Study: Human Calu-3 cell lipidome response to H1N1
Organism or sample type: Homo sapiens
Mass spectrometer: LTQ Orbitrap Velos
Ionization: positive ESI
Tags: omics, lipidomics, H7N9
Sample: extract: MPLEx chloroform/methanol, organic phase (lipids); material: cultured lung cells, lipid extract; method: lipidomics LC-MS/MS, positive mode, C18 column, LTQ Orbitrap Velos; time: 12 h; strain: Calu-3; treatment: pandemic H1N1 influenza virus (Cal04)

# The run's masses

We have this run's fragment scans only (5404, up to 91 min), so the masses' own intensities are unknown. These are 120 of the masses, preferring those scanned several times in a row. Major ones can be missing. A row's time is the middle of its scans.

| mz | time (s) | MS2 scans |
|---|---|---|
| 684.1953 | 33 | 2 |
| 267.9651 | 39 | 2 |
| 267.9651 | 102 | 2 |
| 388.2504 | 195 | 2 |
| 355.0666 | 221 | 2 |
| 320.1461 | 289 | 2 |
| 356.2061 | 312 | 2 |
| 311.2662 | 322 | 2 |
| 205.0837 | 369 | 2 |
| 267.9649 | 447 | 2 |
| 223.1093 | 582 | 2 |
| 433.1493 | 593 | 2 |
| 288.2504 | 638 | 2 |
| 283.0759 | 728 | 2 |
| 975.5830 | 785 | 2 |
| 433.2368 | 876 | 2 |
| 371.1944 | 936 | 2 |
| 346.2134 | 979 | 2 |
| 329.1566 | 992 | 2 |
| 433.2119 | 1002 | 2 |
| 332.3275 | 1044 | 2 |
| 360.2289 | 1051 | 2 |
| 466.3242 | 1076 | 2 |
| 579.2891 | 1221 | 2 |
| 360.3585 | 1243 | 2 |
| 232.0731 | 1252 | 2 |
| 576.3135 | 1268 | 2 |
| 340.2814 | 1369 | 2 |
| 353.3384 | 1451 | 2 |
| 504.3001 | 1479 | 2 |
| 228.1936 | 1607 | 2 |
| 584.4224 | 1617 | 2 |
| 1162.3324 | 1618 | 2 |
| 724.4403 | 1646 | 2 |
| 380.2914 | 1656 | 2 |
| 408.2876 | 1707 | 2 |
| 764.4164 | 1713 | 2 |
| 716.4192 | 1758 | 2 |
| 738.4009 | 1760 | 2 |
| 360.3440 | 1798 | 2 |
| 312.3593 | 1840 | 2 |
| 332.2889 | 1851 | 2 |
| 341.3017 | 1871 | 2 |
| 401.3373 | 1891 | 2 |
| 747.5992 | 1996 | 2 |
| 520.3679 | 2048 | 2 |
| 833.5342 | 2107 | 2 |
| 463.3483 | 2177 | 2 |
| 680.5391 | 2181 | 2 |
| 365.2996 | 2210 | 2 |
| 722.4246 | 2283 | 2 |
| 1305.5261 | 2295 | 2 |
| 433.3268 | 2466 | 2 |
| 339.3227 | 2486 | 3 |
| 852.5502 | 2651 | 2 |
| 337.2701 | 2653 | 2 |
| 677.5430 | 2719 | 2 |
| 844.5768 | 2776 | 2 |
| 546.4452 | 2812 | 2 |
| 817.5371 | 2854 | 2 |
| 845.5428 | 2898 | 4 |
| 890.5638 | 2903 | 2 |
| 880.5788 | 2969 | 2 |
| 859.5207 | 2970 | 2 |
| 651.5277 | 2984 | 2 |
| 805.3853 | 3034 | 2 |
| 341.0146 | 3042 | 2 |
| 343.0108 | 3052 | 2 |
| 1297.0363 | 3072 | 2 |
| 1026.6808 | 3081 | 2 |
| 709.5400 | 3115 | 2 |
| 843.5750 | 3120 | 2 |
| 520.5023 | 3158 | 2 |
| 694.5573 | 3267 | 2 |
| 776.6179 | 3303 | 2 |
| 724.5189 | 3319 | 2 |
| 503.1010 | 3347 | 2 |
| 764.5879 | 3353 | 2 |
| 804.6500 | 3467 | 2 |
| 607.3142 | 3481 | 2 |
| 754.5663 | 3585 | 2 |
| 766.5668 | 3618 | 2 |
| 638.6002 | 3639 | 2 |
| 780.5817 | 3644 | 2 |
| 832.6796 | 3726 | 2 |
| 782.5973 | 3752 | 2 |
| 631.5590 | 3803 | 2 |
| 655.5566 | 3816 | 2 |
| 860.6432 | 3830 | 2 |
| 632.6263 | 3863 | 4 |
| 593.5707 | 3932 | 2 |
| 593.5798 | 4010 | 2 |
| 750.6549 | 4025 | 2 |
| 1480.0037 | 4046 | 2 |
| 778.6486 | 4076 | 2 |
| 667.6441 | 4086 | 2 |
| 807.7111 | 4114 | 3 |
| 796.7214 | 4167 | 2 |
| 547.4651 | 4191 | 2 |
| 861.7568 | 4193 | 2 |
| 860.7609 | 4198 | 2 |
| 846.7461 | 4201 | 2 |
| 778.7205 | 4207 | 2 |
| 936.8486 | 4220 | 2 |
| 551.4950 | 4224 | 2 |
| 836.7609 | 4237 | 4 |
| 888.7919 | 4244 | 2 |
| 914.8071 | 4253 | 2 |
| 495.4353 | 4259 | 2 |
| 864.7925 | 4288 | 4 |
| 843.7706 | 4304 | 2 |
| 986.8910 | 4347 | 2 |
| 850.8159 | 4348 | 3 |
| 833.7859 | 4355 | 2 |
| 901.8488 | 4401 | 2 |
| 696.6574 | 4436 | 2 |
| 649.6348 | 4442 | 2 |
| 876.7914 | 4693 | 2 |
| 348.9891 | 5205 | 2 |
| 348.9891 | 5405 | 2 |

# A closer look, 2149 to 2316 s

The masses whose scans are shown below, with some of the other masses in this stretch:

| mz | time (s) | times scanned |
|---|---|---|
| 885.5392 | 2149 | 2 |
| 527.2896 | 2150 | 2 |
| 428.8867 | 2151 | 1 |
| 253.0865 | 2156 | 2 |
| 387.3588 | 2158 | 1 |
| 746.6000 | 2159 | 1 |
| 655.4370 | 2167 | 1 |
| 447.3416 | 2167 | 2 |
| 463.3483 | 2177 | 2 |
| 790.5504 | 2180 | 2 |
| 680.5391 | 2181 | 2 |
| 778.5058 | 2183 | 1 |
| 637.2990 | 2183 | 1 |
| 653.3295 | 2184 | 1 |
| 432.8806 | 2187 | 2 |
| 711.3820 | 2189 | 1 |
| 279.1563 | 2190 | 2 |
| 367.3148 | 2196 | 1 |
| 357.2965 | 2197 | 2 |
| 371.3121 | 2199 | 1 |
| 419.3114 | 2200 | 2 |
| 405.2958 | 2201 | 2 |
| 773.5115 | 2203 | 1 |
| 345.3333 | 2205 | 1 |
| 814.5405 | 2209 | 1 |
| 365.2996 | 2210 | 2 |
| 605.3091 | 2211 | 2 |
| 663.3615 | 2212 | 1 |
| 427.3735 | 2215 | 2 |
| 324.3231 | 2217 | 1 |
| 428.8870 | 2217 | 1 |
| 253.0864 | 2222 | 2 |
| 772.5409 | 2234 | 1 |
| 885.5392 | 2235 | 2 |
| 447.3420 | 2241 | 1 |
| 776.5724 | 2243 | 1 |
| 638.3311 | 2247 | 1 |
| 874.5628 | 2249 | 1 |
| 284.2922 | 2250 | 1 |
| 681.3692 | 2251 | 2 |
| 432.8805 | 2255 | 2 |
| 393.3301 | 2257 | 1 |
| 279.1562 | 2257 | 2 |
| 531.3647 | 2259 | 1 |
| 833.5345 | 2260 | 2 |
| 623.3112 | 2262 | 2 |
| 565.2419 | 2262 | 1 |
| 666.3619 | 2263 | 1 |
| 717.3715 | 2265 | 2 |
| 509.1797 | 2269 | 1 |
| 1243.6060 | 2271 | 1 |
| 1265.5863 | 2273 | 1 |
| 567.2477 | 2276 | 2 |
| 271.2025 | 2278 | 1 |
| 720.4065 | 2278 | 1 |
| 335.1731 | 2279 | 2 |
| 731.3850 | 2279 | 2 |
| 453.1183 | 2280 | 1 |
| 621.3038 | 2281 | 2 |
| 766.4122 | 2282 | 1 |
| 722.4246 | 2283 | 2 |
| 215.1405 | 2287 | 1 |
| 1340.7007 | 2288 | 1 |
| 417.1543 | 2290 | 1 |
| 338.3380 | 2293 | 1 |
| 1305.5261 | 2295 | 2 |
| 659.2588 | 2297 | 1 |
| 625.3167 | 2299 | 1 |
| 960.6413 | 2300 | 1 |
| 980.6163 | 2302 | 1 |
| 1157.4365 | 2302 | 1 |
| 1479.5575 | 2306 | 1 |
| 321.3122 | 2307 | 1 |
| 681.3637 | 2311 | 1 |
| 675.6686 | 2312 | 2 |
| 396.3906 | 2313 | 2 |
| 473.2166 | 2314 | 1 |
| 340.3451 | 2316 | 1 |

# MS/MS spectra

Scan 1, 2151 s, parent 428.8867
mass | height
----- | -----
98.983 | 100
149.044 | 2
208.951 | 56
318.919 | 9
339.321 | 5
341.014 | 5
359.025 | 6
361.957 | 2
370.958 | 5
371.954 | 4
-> Composition C9H16Cl6O4P+; not identified further.

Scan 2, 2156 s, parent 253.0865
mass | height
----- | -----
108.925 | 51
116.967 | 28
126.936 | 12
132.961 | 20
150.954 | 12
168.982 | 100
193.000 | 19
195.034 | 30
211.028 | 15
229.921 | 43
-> Not annotated.

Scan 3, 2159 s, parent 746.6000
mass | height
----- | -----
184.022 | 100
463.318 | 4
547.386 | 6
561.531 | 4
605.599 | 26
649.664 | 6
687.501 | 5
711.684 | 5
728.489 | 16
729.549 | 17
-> Ion formula probably C42H85NO7P+. This scan alone may not settle the call. Some main peaks are unassigned, so the spectrum may be mixed.

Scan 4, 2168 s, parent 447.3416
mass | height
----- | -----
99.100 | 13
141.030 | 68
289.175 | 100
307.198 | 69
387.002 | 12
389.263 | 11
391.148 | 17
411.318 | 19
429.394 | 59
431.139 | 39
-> Ion formula probably C28H47O4+. This scan alone may not settle the call. Some main peaks are unassigned, so the spectrum may be mixed.

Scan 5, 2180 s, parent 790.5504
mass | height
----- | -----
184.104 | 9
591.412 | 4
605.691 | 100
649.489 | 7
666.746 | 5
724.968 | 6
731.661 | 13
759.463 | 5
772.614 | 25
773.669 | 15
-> Ion formula probably C42H81NO10P+. This scan alone may not settle the call. Some main peaks are unassigned, so the spectrum may be mixed.

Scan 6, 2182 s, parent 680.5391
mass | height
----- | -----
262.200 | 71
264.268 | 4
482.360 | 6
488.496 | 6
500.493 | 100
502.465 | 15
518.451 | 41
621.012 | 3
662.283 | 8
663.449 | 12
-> Composition C40H74NO7+; not identified further. This scan alone may not settle the call.

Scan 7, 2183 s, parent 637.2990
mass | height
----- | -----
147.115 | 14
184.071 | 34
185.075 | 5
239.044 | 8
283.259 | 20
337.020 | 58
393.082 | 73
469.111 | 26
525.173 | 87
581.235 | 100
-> Losses from the precursor: C4H8 to 581.235. Fragments with one fitting formula: 147.115 C11H15+.

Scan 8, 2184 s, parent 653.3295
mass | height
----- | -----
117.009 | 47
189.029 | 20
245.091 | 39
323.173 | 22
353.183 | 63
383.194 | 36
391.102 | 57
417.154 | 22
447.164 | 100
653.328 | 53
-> Ion formula probably C34H55O8P2+. Estimated probability 0.57.
Annotated peaks:
  189.029 = C7H10O4P+
  245.091 = C11H18O4P+
  323.173 = C18H28O3P+
  353.183 = C19H30O4P+
  383.194 = C20H32O5P+
  391.102 = C16H25O7P2+
  417.154 = C19H31O6P2+
  447.164 = C20H33O7P2+
  653.328 = C34H55O8P2+ precursor

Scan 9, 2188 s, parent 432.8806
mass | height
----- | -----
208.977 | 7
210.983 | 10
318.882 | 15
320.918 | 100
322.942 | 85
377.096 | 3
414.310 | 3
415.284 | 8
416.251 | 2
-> Likely inorganic or metal-containing ion. Estimated probability 0.65.

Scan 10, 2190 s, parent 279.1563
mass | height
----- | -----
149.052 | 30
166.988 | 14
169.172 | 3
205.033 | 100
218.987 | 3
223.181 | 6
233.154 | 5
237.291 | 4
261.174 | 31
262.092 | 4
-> Composition C16H23O4+; not identified further. This scan alone may not settle the call. Some main peaks are unassigned, so the spectrum may be mixed.

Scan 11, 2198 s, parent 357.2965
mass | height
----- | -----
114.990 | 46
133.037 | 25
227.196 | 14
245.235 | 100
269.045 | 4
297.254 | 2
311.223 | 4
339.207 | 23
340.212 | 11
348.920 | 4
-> Composition C21H41O4+; not identified further. This scan alone may not settle the call. Some main peaks are unassigned, so the spectrum may be mixed.

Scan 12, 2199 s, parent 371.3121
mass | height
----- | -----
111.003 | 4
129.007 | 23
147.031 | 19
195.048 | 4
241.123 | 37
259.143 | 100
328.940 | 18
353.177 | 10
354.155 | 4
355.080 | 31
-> Composition C22H43O4+; not identified further. This scan alone may not settle the call. Some main peaks are unassigned, so the spectrum may be mixed.

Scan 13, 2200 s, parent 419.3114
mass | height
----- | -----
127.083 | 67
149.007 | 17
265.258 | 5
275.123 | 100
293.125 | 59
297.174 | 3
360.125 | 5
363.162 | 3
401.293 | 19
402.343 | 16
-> Composition C26H43O4+; not identified further. This scan alone may not settle the call. Some main peaks are unassigned, so the spectrum may be mixed.

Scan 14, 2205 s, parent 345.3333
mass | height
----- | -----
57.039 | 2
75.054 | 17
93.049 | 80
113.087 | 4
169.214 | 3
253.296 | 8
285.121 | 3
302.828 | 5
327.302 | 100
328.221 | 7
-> Ion formula probably C21H45O3+. Some main peaks are unassigned, so the spectrum may be mixed.

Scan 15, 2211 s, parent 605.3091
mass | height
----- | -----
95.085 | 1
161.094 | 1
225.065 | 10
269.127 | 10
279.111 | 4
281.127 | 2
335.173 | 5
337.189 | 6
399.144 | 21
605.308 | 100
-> C33H51O6P2+; most likely C33H50O6P2 as [M+H]+. No structure assigned. Estimated probability 0.77.
Annotated peaks:
  95.085 = C7H11+
  161.094 = C11H13O+
  225.065 = C11H14O3P+
  269.127 = C14H22O3P+
  279.111 = C15H20O3P+
  281.127 = C15H22O3P+
  335.173 = C19H28O3P+
  337.189 = C19H30O3P+
  399.144 = C19H29O5P2+
  605.308 = C33H51O6P2+ precursor

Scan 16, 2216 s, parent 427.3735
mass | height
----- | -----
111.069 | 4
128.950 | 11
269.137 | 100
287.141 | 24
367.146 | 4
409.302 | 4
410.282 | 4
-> Composition C26H51O4+; not identified further. This scan alone may not settle the call. Some main peaks are unassigned, so the spectrum may be mixed.

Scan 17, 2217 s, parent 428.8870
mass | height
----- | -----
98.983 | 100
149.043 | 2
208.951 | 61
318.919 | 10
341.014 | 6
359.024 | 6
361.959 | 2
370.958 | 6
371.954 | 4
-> Composition C9H16Cl6O4P+; not identified further.

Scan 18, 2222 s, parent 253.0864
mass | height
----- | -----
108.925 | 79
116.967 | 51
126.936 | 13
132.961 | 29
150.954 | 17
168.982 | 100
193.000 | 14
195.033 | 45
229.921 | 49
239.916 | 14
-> No annotation.

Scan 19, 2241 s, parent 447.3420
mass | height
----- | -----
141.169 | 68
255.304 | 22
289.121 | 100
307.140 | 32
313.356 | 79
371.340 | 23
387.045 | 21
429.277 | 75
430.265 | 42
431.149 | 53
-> Composition C28H47O4+; not identified further. This scan alone may not settle the call. Some main peaks are unassigned, so the spectrum may be mixed.

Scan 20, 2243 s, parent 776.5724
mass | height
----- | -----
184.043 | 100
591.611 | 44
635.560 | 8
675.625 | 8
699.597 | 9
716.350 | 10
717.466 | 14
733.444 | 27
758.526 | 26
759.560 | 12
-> Ion formula probably C42H83NO9P+. Another ion of the same compound would help confirm this.

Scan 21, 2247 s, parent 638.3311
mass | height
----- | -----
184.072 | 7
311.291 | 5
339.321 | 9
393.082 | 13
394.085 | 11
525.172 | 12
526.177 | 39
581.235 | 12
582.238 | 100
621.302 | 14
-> Ion formula probably C33H54NO7P2+. Another ion of the same compound would help confirm this. Some main peaks are unassigned, so the spectrum may be mixed.

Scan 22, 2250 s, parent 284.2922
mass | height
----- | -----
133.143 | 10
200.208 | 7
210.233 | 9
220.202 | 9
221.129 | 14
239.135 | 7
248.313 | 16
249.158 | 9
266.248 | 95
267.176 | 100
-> Ion formula probably C18H38NO+. Some main peaks are unassigned, so the spectrum may be mixed.

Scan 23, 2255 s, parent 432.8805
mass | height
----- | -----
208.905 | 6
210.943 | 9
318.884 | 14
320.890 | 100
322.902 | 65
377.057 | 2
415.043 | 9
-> Likely inorganic or metal-containing ion. Estimated probability 0.65.

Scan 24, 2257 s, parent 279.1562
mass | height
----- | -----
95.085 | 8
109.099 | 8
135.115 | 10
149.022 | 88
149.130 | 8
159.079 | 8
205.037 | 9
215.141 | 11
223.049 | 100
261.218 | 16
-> C16H23O4+; most likely C16H22O4 as [M+H]+. No structure assigned.

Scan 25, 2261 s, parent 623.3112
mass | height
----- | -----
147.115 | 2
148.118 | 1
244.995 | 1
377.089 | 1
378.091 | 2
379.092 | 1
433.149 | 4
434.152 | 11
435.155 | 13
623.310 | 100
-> Ion formula probably C33H51O7P2+. The selected precursor is its M+2 isotope peak.

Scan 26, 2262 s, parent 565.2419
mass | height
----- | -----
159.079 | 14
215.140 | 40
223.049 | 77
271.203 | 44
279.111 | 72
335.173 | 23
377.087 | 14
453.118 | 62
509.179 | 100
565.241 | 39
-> Ion formula probably C29H43O7P2+. Estimated probability 0.58.
Annotated peaks:
  159.079 = C11H11O+
  215.140 = C15H19O+
  223.049 = C11H12O3P+
  271.203 = C19H27O+
  279.111 = C15H20O3P+
  335.173 = C19H28O3P+
  377.087 = C15H23O7P2+ (loss of C14H20)
  453.118 = C21H27O7P2+ (loss of C8H16)
  509.179 = C25H35O7P2+ (loss of C4H8)
  565.241 = C29H43O7P2+ precursor

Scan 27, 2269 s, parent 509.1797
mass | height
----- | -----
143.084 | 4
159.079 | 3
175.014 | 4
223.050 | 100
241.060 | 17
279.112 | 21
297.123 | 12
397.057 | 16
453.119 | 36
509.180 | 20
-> Likely metal adduct ion. Estimated probability 0.66.

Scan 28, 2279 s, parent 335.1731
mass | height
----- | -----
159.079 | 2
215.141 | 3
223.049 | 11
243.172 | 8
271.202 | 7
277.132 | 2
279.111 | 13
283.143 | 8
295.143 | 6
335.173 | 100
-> Losses from the precursor: C4H8 to 279.111. Formula candidates: C20H28ClO2+, score 0.21.

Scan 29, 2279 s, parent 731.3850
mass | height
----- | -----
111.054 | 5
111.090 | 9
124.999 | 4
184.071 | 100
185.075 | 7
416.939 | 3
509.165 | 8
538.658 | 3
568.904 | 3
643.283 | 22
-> Fragments with one fitting formula: 111.090 C6H11N2+, 111.054 C5H7N2O+.

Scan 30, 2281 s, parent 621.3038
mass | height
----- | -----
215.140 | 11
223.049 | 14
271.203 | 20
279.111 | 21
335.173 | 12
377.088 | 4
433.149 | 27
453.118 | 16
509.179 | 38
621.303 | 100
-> C33H51O7P2+; most likely C33H50O7P2 as [M+H]+. No structure assigned. Estimated probability 0.96.
Annotated peaks:
  215.140 = C15H19O+
  223.049 = C11H12O3P+
  271.203 = C19H27O+
  279.111 = C15H20O3P+
  335.173 = C19H28O3P+
  377.088 = C15H23O7P2+
  433.149 = C19H31O7P2+ (loss of C14H20)
  453.118 = C21H27O7P2+ (loss of C12H24)
  509.179 = C25H35O7P2+ (loss of C8H16)
  621.303 = C33H51O7P2+ precursor

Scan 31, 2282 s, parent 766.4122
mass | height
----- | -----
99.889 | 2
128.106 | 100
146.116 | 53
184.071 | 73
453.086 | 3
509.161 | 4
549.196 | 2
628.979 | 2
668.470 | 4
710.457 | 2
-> Fragments with one fitting formula: 146.116 C7H16NO2+, 128.106 C7H14NO+.

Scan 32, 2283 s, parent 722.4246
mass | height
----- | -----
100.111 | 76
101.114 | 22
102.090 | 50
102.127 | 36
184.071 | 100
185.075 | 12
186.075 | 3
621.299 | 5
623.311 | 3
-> Fragments with one fitting formula: 102.127 C6H16N+, 102.090 C5H12NO+, 100.111 C6H14N+.

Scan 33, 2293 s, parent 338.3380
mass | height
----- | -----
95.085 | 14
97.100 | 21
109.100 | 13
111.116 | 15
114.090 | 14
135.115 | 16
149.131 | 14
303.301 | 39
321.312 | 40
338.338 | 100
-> C22H44NO+; most likely C22H43NO as [M+H]+. No structure assigned. Estimated probability 0.97.
Annotated peaks:
  95.085 = C7H11+
  97.100 = C7H13+
  109.100 = C8H13+
  111.116 = C8H15+
  114.090 = C6H12NO+
  135.115 = C10H15+
  149.131 = C11H17+
  303.301 = C22H39+ (loss of H2O + NH3)
  321.312 = C22H41O+ (loss of NH3)
  338.338 = C22H44NO+ precursor

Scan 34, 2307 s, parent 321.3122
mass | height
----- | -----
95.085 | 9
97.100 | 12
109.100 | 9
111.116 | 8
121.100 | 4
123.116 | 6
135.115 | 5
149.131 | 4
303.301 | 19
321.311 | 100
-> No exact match. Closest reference: Lactobacillic acid, CCCCCCC1CC1CCCCCCCCCC(=O)O ([M+H-H2O]+ 279.2682), shifted by +42.0470 (+C3H6). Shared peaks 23, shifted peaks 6. That gives C22H41O+.
Annotated peaks:
  95.085 = C7H11+
  97.100 = C7H13+
  109.100 = C8H13+
  111.116 = C8H15+
  121.100 = C9H13+
  123.116 = C9H15+ (loss of C13H26O)
  135.115 = C10H15+ (loss of C12H26O)
  149.131 = C11H17+ (loss of C11H24O)
  303.301 = C22H39+ (loss of H2O)
  321.311 = C22H41O+ precursor

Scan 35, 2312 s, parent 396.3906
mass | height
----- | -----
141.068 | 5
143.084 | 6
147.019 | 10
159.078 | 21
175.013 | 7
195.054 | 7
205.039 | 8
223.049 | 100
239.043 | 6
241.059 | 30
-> Fragments with one fitting formula: 159.078 C11H11O+, 143.084 C11H11+.

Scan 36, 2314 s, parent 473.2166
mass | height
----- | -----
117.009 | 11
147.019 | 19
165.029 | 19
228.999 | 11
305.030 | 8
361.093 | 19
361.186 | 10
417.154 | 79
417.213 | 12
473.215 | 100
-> Losses from the precursor: C4H8 to 417.154.

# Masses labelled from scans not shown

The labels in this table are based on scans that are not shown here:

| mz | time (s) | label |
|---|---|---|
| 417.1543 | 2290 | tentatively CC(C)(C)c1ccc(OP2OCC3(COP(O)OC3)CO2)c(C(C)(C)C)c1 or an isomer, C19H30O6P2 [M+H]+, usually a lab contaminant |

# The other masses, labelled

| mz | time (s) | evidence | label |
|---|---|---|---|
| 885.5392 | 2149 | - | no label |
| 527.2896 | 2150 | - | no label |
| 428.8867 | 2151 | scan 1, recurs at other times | probably C9H16Cl6O4P+ (perhaps background, or a peak's tail) |
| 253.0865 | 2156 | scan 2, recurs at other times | no label (perhaps background, or a peak's tail) |
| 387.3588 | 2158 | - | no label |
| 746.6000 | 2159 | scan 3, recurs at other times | tentatively C42H85NO7P+ (the spectrum may be mixed) (perhaps background, or a peak's tail) |
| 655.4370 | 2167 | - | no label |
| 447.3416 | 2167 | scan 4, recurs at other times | tentatively C28H47O4+ (the spectrum may be mixed) (perhaps background, or a peak's tail) |
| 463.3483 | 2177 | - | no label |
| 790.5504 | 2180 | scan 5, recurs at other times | tentatively C42H81NO10P+ (the spectrum may be mixed) (perhaps background, or a peak's tail) |
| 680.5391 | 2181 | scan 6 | probably C40H74NO7+ |
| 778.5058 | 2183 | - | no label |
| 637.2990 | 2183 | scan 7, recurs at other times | no label (perhaps background, or a peak's tail) |
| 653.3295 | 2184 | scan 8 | tentatively C34H55O8P2+ |
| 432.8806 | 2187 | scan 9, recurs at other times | probably an inorganic or metal-containing ion (perhaps background, or a peak's tail) |
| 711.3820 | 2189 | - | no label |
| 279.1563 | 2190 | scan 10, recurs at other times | probably C16H23O4+ (the spectrum may be mixed) (perhaps background, or a peak's tail) |
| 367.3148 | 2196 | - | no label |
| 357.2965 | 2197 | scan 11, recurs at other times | probably C21H41O4+ (the spectrum may be mixed) (perhaps background, or a peak's tail) |
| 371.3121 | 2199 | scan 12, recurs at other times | probably C22H43O4+ (the spectrum may be mixed) (perhaps background, or a peak's tail) |
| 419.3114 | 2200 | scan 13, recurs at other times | probably C26H43O4+ (the spectrum may be mixed) (perhaps background, or a peak's tail) |
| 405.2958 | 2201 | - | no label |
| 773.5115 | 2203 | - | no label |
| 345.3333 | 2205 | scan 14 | tentatively C21H45O3+ (the spectrum may be mixed) |
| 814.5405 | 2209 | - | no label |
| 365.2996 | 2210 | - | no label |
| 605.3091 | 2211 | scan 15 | probably C33H50O6P2 [M+H]+ |
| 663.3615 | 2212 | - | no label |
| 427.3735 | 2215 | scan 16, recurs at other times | probably C26H51O4+ (the spectrum may be mixed) (perhaps background, or a peak's tail) |
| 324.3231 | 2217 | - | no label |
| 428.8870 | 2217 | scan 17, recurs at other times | probably C9H16Cl6O4P+ (perhaps background, or a peak's tail) |
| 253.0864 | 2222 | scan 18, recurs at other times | no label (perhaps background, or a peak's tail) |
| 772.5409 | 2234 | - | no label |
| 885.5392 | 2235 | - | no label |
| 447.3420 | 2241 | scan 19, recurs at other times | probably C28H47O4+ (the spectrum may be mixed) (perhaps background, or a peak's tail) |
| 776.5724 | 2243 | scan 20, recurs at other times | tentatively C42H83NO9P+ (perhaps background, or a peak's tail) |
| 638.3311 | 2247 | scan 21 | tentatively C33H54NO7P2+ (the spectrum may be mixed) |
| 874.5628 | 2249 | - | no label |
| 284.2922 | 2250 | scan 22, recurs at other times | tentatively C18H38NO+ (the spectrum may be mixed) (perhaps background, or a peak's tail) |
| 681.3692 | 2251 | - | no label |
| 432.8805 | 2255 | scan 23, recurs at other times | probably an inorganic or metal-containing ion (perhaps background, or a peak's tail) |
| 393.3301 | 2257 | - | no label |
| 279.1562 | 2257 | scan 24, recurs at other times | probably C16H22O4 [M+H]+ (perhaps background, or a peak's tail) |
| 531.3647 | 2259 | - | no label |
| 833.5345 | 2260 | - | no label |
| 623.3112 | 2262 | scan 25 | perhaps an isotope peak of C33H51O7P2+ |
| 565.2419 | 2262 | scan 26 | tentatively C29H43O7P2+ |
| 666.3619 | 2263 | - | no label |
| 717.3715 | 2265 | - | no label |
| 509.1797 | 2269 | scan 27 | probably a metal adduct ion |
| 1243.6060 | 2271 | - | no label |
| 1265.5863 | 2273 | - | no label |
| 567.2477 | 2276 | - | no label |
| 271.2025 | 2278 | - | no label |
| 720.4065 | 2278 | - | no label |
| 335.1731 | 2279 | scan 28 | no label |
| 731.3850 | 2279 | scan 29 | no label |
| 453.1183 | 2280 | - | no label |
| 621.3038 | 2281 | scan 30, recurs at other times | probably C33H50O7P2 [M+H]+ (perhaps background, or a peak's tail) |
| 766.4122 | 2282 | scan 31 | no label |
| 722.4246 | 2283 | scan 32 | no label |
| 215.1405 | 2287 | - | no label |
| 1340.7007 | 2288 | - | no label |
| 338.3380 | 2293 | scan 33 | probably C22H43NO [M+H]+ |
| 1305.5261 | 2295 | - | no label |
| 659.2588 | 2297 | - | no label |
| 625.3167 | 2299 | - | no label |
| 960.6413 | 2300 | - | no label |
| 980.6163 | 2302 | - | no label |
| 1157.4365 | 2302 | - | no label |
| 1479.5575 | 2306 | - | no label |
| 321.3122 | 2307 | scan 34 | C22H41O+ |
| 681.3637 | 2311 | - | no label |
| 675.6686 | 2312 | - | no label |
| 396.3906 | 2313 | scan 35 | no label |
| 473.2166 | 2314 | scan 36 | no label |
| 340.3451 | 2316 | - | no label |